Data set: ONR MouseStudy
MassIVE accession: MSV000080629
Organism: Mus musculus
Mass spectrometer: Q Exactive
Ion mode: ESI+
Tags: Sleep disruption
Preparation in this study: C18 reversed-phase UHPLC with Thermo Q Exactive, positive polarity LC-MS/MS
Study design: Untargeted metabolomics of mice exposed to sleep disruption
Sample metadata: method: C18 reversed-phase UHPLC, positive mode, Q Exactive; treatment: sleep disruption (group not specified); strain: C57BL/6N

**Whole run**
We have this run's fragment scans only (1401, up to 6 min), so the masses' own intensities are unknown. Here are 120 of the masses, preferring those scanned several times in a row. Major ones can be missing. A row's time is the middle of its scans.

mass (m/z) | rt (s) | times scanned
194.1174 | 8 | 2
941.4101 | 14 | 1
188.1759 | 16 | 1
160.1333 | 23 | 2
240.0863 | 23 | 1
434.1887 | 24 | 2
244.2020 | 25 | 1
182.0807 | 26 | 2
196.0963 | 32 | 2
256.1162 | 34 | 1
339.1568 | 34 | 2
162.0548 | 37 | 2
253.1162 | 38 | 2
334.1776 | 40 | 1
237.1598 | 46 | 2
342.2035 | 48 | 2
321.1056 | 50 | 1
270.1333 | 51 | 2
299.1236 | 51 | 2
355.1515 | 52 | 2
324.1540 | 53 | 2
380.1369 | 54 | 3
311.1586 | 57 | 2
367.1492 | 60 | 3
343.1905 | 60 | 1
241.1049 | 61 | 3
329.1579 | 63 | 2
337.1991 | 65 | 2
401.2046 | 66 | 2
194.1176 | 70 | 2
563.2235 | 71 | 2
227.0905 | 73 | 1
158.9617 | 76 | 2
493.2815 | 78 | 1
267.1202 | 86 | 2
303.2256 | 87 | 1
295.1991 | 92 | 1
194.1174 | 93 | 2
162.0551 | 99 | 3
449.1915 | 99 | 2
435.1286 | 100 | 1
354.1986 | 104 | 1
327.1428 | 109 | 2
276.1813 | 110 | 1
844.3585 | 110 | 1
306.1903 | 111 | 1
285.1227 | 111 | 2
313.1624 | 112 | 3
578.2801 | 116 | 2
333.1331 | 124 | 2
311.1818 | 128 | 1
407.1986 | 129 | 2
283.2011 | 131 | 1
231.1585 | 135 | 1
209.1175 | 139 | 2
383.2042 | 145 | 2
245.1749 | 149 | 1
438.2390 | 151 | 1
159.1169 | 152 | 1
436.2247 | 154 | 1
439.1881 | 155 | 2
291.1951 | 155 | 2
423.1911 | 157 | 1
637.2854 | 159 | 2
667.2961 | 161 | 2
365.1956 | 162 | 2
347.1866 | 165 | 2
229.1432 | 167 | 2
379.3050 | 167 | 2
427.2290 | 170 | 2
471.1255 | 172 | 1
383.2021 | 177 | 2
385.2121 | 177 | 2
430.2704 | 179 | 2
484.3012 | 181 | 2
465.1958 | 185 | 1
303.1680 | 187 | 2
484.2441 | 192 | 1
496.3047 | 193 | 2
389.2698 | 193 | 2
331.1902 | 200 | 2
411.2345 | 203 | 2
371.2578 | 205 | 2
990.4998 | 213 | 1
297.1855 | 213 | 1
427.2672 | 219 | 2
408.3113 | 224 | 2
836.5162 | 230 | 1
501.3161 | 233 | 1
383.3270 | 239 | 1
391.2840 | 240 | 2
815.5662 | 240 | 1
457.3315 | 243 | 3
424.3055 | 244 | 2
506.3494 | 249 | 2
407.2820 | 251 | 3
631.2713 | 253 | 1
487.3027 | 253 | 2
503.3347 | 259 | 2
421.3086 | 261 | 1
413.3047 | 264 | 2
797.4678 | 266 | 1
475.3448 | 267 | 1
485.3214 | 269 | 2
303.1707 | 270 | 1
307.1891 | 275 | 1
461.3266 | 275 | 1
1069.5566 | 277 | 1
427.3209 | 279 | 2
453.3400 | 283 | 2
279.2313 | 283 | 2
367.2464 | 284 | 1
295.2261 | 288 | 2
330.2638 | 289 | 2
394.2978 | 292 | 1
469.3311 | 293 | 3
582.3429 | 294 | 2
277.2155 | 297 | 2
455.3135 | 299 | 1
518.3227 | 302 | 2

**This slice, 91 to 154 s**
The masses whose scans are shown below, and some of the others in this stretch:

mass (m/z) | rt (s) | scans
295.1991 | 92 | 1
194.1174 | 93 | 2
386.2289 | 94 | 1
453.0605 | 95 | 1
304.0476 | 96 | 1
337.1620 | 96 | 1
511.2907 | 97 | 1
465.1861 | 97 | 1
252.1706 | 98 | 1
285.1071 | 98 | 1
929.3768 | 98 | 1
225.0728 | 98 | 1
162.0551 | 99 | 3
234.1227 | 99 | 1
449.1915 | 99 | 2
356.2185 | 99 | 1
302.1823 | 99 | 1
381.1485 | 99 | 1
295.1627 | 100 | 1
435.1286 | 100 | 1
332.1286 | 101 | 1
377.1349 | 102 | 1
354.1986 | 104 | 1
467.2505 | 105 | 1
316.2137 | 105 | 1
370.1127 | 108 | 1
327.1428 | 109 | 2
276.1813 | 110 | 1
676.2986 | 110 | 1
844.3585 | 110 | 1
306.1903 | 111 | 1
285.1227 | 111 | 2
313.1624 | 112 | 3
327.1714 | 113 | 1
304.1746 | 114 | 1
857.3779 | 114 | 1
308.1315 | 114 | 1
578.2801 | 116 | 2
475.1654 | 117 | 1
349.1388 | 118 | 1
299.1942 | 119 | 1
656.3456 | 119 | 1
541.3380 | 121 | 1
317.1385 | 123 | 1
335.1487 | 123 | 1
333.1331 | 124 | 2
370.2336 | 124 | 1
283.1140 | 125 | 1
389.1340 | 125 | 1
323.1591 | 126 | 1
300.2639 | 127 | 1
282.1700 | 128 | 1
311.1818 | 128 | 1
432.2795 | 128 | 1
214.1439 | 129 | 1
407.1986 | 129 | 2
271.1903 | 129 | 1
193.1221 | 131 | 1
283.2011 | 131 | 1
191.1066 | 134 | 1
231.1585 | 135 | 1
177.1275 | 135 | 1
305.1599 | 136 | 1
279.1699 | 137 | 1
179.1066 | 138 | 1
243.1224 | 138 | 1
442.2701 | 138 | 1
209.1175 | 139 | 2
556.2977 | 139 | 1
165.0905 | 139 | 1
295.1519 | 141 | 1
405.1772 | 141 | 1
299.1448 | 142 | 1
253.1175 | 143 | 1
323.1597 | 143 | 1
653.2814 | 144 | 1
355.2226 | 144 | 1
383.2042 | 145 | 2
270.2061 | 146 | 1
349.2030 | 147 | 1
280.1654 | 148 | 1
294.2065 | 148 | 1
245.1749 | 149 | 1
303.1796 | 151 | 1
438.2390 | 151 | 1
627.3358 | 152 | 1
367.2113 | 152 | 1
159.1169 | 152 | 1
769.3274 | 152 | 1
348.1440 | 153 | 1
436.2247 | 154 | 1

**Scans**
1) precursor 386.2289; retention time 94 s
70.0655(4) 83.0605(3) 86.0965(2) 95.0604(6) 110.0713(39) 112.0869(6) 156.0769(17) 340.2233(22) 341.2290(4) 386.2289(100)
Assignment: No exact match. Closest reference: a known compound, CCCCCC(C)NC(Cc1cnc[nH]1)C(=O)O ([M+H]+ 254.1863), shifted by +132.0423 (+C5H8O4). (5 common, 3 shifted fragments) Formula C18H31N3O6, [M+H]+. The formula is firmer than the structure.
Peak assignments: m/z 386.2289 precursor; m/z 340.2233 C17H30N3O4+ loss of CH2O2; m/z 156.0769 C6H10N3O2+; m/z 112.0869 C5H10N3+; m/z 110.0713 C5H8N3+; m/z 95.0604 C5H7N2+; m/z 83.0605 C4H7N2+

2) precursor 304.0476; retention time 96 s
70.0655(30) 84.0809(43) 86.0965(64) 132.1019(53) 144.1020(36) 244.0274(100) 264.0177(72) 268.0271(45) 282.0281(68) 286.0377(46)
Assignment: Mass differences fit H2O to 286.0377, 2 H2O to 268.0271, C2H4O2 to 244.0274. Fragments with one fitting formula: 86.0965 C5H12N+, 84.0809 C5H10N+, 70.0655 C4H8N+. Often a marker: 86.0965 (leucine or isoleucine immonium), 84.0809 (lysine or pipecolate immonium), 70.0655 (proline immonium); isomers are possible.

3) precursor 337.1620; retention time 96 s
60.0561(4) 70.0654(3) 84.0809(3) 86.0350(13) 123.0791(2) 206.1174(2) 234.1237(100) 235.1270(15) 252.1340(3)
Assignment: Best ion formula, uncertain: C14H21N6O4+. Another ion of the same compound would help confirm this.
Peak assignments: m/z 234.1237 C12H16N3O2+

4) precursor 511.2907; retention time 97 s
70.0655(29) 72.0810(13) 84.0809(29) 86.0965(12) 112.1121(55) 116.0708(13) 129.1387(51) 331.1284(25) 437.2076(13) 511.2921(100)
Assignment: Best ion formula, uncertain: C28H39N4O5+.
Peak assignments: m/z 511.2921 precursor; m/z 437.2076 C25H29N2O5+ loss of C3H10N2; m/z 331.1284 C17H19N2O5+; m/z 129.1387 C7H17N2+; m/z 116.0708 C5H10NO2+; m/z 112.1121 C7H14N+; m/z 86.0965 C5H12N+; m/z 84.0809 C5H10N+; m/z 72.0810 C4H10N+; m/z 70.0655 C4H8N+

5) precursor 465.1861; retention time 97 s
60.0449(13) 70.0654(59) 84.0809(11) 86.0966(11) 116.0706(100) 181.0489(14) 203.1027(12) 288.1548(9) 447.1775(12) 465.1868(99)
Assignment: Mass differences fit H2O to 447.1775. Fragments with one fitting formula: 116.0706 C5H10NO2+, 86.0966 C5H12N+, 84.0809 C5H10N+, 70.0654 C4H8N+, 60.0449 C2H6NO+. Often a marker: 70.0654 (proline immonium); isomers are possible.

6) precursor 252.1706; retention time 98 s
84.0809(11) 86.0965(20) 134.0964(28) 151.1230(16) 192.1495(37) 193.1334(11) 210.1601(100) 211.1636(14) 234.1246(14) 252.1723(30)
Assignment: Ion C13H22N3O2+, likely [M+H]+ of C13H21N3O2; structure open. This scan alone may not settle the call.
Peak assignments: m/z 252.1723 precursor; m/z 210.1601 C11H20N3O+ loss of C2H2O; m/z 193.1334 C11H17N2O+ loss of C2H5NO; m/z 192.1495 C11H18N3+ loss of C2H4O2; m/z 151.1230 C9H15N2+; m/z 134.0964 C9H12N+; m/z 86.0965 C5H12N+; m/z 84.0809 C5H10N+

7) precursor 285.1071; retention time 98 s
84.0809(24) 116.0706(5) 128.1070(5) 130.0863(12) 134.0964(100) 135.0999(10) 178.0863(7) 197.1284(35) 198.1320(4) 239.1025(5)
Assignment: Candidate ion formulas, none certain: C12H17N2O6+ 0.72. The first would be C12H16N2O6 as [M+H]+. Assuming C12H17N2O6+: assigned ions: 239.1025 C11H15N2O4+, 197.1284 C10H17N2O2+, 178.0863 C10H12NO2+, 134.0964 C9H12N+, 130.0863 C6H12NO2+, 128.1070 C7H14NO+, 116.0706 C5H10NO2+, 84.0809 C5H10N+.

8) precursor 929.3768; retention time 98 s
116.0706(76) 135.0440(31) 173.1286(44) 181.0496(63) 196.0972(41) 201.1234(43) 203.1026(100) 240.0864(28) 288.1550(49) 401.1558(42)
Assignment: Fragments with one fitting formula: 173.1286 C8H17N2O2+, 116.0706 C5H10NO2+.

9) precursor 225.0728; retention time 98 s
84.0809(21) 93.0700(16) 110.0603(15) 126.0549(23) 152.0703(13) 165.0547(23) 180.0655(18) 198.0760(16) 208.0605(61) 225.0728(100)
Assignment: Fragments with one fitting formula: 93.0700 C7H9+.

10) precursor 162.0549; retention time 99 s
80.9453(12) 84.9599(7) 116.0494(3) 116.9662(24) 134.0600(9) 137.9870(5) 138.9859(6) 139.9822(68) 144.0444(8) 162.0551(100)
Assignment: Reads as magnesium adduct ion (MgC3H12N3OS+).

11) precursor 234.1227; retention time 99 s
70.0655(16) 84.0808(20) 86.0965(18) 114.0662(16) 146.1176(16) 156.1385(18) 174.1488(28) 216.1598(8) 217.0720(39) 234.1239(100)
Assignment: Fragments with one fitting formula: 156.1385 C9H18NO+, 86.0965 C5H12N+, 84.0808 C5H10N+, 70.0655 C4H8N+. Often a marker: 86.0965 (leucine or isoleucine immonium), 84.0808 (lysine or pipecolate immonium), 70.0655 (proline immonium); isomers are possible.

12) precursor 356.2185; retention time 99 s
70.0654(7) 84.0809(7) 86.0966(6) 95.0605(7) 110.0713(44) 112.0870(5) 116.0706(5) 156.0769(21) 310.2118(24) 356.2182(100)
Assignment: Ion C17H30N3O5+, likely [M+H]+ of C17H29N3O5; structure open. Likely class: Carboxylic acids and derivatives.
Peak assignments: m/z 356.2182 precursor; m/z 310.2118 C16H28N3O3+ loss of CH2O2; m/z 156.0769 C6H10N3O2+; m/z 116.0706 C5H10NO2+; m/z 112.0870 C5H10N3+; m/z 110.0713 C5H8N3+; m/z 95.0605 C5H7N2+; m/z 86.0966 C5H12N+; m/z 84.0809 C5H10N+; m/z 70.0654 C4H8N+

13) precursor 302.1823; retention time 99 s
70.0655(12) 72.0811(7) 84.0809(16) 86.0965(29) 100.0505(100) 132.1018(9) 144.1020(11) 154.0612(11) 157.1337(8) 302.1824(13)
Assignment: Candidate ion formulas, none certain: C12H24N5O4+ 0.87. The first would be C12H23N5O4 as [M+H]+. Assuming C12H24N5O4+: assigned product ions: 157.1337 C8H17N2O+, 154.0612 C6H8N3O2+, 144.1020 C7H14NO2+, 132.1018 C6H14NO2+, 100.0505 C3H6N3O+, 86.0965 C5H12N+, 84.0809 C5H10N+, 72.0811 C4H10N+, 70.0655 C4H8N+.

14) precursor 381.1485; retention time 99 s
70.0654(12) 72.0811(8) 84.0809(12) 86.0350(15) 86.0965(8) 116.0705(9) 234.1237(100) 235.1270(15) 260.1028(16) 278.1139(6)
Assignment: Fragments with one fitting formula: 116.0705 C5H10NO2+, 86.0965 C5H12N+, 84.0809 C5H10N+, 72.0811 C4H10N+, 70.0654 C4H8N+.

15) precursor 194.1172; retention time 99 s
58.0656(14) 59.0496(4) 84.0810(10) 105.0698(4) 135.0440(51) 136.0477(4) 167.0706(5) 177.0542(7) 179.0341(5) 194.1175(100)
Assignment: Ion C11H16NO2+, likely [M+H]+ of C11H15NO2; structure open.
Peak assignments: m/z 194.1175 precursor; m/z 135.0440 C8H7O2+ loss of C3H9N; m/z 105.0698 C8H9+ loss of C3H7NO2; m/z 84.0810 C5H10N+; m/z 59.0496 C3H7O+; m/z 58.0656 C3H8N+

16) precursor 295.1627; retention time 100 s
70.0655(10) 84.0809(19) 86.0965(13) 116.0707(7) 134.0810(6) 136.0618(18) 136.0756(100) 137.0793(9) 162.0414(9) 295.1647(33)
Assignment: Candidate ion formulas, none certain: C13H24N2NaO4+ 0.09. Fragments with one fitting formula: 134.0810 C5H12NO3+, 116.0707 C5H10NO2+, 86.0965 C5H12N+, 84.0809 C5H10N+, 70.0655 C4H8N+. Often a marker: 84.0809 (lysine or pipecolate immonium); isomers are possible.

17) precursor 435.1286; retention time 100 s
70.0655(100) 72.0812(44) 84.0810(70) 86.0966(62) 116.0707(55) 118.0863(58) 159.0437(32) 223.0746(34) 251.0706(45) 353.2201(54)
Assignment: Fragments with one fitting formula: 118.0863 C5H12NO2+, 116.0707 C5H10NO2+, 86.0966 C5H12N+, 84.0810 C5H10N+, 72.0812 C4H10N+, 70.0655 C4H8N+. Often a marker: 86.0966 (leucine or isoleucine immonium), 84.0810 (lysine or pipecolate immonium), 70.0655 (proline immonium); isomers are possible.

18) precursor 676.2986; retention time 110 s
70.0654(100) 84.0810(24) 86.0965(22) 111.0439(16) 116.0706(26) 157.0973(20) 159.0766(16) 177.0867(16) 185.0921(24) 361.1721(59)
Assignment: Fragments with one fitting formula: 159.0766 C6H11N2O3+, 157.0973 C7H13N2O2+, 116.0706 C5H10NO2+, 86.0965 C5H12N+, 84.0810 C5H10N+, 70.0654 C4H8N+. Often a marker: 86.0965 (leucine or isoleucine immonium), 84.0810 (lysine or pipecolate immonium), 70.0654 (proline immonium); isomers are possible.

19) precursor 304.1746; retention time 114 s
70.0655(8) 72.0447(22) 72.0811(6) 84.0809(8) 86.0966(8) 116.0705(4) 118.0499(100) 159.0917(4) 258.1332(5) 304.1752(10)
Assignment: C14H26NO6+ fits the precursor's mass; [M+H]+ of C14H25NO6. Structure not assigned.
Peak assignments: m/z 304.1752 precursor; m/z 258.1332 C12H20NO5+ loss of C2H6O; m/z 118.0499 C4H8NO3+; m/z 116.0705 C5H10NO2+; m/z 86.0966 C5H12N+; m/z 84.0809 C5H10N+; m/z 72.0811 C4H10N+; m/z 72.0447 C3H6NO+; m/z 70.0655 C4H8N+

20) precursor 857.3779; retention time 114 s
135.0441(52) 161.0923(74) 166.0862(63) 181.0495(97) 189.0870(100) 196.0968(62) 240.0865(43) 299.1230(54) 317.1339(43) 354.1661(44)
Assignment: Fragments with one fitting formula: 161.0923 C6H13N2O3+.

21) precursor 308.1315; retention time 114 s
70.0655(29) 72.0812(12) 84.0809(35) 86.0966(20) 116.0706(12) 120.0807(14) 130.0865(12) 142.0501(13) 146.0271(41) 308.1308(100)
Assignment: Formula only (level 4): C16H21NO3S, [M+H]+.
Peak assignments: m/z 308.1308 precursor; m/z 146.0271 C5H8NO2S+; m/z 142.0501 C6H8NO3+; m/z 130.0865 C6H12NO2+; m/z 120.0807 C8H10N+; m/z 116.0706 C5H10NO2+; m/z 86.0966 C5H12N+; m/z 84.0809 C5H10N+; m/z 72.0812 C4H10N+; m/z 70.0655 C4H8N+

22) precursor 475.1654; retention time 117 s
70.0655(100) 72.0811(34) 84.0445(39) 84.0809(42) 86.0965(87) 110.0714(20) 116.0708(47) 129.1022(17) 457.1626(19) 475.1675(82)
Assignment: Candidate ion formulas, none certain: C18H27N4O11+ 0.10. Fragments with one fitting formula: 116.0708 C5H10NO2+, 86.0965 C5H12N+, 84.0809 C5H10N+, 84.0445 C4H6NO+, 72.0811 C4H10N+, 70.0655 C4H8N+. Often a marker: 86.0965 (leucine or isoleucine immonium), 84.0809 (lysine or pipecolate immonium), 84.0445 (glutamate or glutamine fragment); isomers are possible.

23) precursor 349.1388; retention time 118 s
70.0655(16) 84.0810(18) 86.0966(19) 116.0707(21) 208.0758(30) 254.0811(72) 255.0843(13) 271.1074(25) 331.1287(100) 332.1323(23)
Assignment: Formula only (level 4): C17H20N2O6, [M+H]+.
Peak assignments: m/z 331.1287 C17H19N2O5+ loss of H2O; m/z 271.1074 C15H15N2O3+ loss of C2H6O3; m/z 254.0811 C15H12NO3+; m/z 208.0758 C14H10NO+; m/z 116.0707 C5H10NO2+; m/z 86.0966 C5H12N+; m/z 84.0810 C5H10N+; m/z 70.0655 C4H8N+

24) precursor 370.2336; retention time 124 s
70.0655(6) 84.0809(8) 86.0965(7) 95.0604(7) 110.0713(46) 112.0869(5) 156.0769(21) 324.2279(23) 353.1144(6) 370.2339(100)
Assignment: Best ion formula, uncertain: C18H32N3O5+.
Peak assignments: m/z 370.2339 precursor; m/z 324.2279 C17H30N3O3+ loss of CH2O2; m/z 156.0769 C6H10N3O2+; m/z 112.0869 C5H10N3+; m/z 110.0713 C5H8N3+; m/z 95.0604 C5H7N2+; m/z 86.0965 C5H12N+; m/z 84.0809 C5H10N+; m/z 70.0655 C4H8N+

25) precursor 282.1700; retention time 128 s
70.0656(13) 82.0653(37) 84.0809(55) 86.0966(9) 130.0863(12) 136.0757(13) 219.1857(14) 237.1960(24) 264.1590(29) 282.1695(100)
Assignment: Composition C15H24NO4+; not identified further.
Peak assignments: m/z 282.1695 precursor; m/z 264.1590 C15H22NO3+ loss of H2O; m/z 136.0757 C8H10NO+; m/z 130.0863 C6H12NO2+; m/z 86.0966 C5H12N+; m/z 84.0809 C5H10N+; m/z 82.0653 C5H8N+; m/z 70.0656 C4H8N+

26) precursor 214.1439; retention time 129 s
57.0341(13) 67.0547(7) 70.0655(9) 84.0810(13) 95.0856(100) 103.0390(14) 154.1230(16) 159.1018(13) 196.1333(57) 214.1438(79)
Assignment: Composition C11H20NO3+; not identified further.
Peak assignments: m/z 214.1438 precursor; m/z 196.1333 C11H18NO2+ loss of H2O; m/z 159.1018 C8H15O3+ loss of C3H5N; m/z 154.1230 C9H16NO+ loss of C2H4O2; m/z 103.0390 C4H7O3+; m/z 95.0856 C7H11+; m/z 84.0810 C5H10N+; m/z 70.0655 C4H8N+; m/z 67.0547 C5H7+; m/z 57.0341 C3H5O+

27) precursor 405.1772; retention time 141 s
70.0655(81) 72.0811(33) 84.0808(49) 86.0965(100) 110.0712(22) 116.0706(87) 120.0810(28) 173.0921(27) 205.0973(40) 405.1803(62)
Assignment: Candidate ion formulas, none certain: C19H25N4O6+ 0.24. Fragments with one fitting formula: 173.0921 C7H13N2O3+, 120.0810 C8H10N+, 116.0706 C5H10NO2+, 110.0712 C5H8N3+, 86.0965 C5H12N+, 84.0808 C5H10N+, 72.0811 C4H10N+, 70.0655 C4H8N+. Often a marker: 120.0810 (phenylalanine immonium), 110.0712 (histidine immonium), 86.0965 (leucine or isoleucine immonium); isomers are possible.

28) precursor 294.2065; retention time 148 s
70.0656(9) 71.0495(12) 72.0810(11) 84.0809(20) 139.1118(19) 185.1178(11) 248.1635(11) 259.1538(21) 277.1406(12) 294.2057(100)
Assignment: Best ion formula, uncertain: C17H28NO3+.
Peak assignments: m/z 294.2057 precursor; m/z 248.1635 C15H22NO2+ loss of C2H6O; m/z 185.1178 C10H17O3+; m/z 139.1118 C9H15O+; m/z 84.0809 C5H10N+; m/z 72.0810 C4H10N+; m/z 71.0495 C4H7O+; m/z 70.0656 C4H8N+

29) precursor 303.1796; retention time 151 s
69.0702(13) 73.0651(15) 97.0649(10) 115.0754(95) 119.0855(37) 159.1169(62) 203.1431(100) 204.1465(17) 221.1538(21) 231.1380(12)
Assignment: Ion C15H27O6+, likely [M+H]+ of C15H26O6; structure open.
Peak assignments: m/z 231.1380 C15H19O2+; m/z 221.1538 C14H21O2+; m/z 203.1431 C14H19O+; m/z 159.1169 C12H15+; m/z 119.0855 C9H11+; m/z 115.0754 C6H11O2+; m/z 97.0649 C6H9O+; m/z 73.0651 C4H9O+; m/z 69.0702 C5H9+

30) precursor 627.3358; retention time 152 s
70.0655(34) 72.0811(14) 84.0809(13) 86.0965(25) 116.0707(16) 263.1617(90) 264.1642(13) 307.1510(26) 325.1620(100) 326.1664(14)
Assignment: Comes out with scan 29, and the two masses fit one molecule, C15H26O6, as [M+H]+ there and [2M+Na]+ here. Going by this scan only: Fragments with one fitting formula: 116.0707 C5H10NO2+, 86.0965 C5H12N+, 84.0809 C5H10N+, 72.0811 C4H10N+, 70.0655 C4H8N+. Often a marker: 86.0965 (leucine or isoleucine immonium), 70.0655 (proline immonium); isomers are possible.

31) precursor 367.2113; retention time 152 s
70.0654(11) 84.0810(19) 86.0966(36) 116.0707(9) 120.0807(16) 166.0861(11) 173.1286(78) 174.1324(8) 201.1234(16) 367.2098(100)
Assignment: Fragments with one fitting formula: 120.0807 C8H10N+, 116.0707 C5H10NO2+, 86.0966 C5H12N+, 84.0810 C5H10N+, 70.0654 C4H8N+. Often a marker: 120.0807 (phenylalanine immonium), 86.0966 (leucine or isoleucine immonium), 84.0810 (lysine or pipecolate immonium); isomers are possible.

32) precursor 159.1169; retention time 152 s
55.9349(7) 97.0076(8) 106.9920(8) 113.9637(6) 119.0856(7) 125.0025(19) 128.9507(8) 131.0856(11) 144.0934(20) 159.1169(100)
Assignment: Best ion formula, uncertain: C12H15+.

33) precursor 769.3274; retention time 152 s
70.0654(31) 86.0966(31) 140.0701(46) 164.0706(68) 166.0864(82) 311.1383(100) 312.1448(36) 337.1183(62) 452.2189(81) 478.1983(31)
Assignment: Fragments with one fitting formula: 86.0966 C5H12N+, 70.0654 C4H8N+. Often a marker: 86.0966 (leucine or isoleucine immonium), 70.0654 (proline immonium); isomers are possible.

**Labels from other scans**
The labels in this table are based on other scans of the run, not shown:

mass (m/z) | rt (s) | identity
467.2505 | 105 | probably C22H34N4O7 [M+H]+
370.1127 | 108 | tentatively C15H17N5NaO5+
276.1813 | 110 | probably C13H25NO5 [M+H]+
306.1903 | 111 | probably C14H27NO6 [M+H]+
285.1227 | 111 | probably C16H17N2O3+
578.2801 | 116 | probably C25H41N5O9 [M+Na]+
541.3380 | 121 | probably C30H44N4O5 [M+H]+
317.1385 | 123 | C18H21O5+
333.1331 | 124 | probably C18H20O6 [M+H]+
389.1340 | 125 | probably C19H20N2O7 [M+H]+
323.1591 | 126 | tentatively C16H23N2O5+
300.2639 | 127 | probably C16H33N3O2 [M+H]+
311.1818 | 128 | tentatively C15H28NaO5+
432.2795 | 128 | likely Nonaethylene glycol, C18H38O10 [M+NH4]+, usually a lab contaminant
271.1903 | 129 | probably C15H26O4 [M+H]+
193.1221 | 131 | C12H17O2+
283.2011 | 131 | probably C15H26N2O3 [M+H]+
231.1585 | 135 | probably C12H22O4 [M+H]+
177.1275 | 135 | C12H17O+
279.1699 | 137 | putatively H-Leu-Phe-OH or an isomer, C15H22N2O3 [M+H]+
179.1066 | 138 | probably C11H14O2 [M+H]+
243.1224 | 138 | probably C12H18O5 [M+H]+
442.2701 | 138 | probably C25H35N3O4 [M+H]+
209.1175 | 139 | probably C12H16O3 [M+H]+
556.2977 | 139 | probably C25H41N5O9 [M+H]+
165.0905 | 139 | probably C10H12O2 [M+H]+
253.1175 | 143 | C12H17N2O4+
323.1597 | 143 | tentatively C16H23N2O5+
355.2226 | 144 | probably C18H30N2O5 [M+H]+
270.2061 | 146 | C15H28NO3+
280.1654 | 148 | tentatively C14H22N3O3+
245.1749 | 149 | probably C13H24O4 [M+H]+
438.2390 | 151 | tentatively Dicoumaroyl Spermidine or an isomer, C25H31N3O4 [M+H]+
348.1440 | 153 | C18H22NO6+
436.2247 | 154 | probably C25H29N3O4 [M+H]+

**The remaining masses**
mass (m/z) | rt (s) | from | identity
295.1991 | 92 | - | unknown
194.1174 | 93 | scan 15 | probably C11H15NO2 [M+H]+
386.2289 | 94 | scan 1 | probably C18H31N3O6 [M+H]+
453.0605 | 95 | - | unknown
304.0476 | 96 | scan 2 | unknown
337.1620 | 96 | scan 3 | tentatively C14H21N6O4+
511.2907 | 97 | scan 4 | tentatively C28H39N4O5+
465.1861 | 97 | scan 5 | unknown
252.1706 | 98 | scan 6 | probably C13H21N3O2 [M+H]+
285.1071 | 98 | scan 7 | unknown
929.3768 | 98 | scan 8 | unknown
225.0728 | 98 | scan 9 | unknown
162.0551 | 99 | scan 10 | probably a magnesium adduct ion
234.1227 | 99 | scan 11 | unknown
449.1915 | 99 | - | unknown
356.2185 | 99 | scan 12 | probably C17H29N3O5 [M+H]+
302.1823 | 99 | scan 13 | unknown
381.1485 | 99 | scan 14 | unknown
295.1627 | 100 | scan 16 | unknown
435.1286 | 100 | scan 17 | unknown
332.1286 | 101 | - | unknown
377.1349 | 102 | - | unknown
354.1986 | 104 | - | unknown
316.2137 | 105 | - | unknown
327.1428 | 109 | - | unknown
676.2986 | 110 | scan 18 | unknown
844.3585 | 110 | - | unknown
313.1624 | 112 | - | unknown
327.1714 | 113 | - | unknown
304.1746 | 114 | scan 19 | probably C14H25NO6 [M+H]+
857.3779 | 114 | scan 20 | unknown
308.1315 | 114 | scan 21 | probably C16H21NO3S [M+H]+
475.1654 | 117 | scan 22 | unknown
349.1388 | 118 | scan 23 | probably C17H20N2O6 [M+H]+
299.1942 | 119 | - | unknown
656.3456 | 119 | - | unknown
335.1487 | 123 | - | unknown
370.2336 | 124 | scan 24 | tentatively C18H32N3O5+
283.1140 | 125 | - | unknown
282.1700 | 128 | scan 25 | C15H24NO4+
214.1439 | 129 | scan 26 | C11H20NO3+
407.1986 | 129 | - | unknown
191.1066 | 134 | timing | probably [M+H-H2O]+ of the molecule that gives 209.1175 (C12H16O3)
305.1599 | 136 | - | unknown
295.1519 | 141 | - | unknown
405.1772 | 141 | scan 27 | unknown
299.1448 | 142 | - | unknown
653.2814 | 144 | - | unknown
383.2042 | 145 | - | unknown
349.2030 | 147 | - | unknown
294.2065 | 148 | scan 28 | tentatively C17H28NO3+
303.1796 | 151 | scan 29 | probably C15H26O6 [M+H]+
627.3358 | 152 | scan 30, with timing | probably [2M+Na]+ of the molecule that gives 303.1796 (C15H26O6)
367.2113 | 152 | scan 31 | unknown
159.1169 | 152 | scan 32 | tentatively C12H15+
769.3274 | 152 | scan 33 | unknown

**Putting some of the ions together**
- At 139 s, 2 masses probably come from one molecule, C12H16O3: 209.1175 [M+H]+ and 191.1066 [M+H-H2O]+.
- At 151 s, 2 masses probably come from one molecule, C15H26O6: 303.1796 [M+H]+ and 627.3358 [2M+Na]+.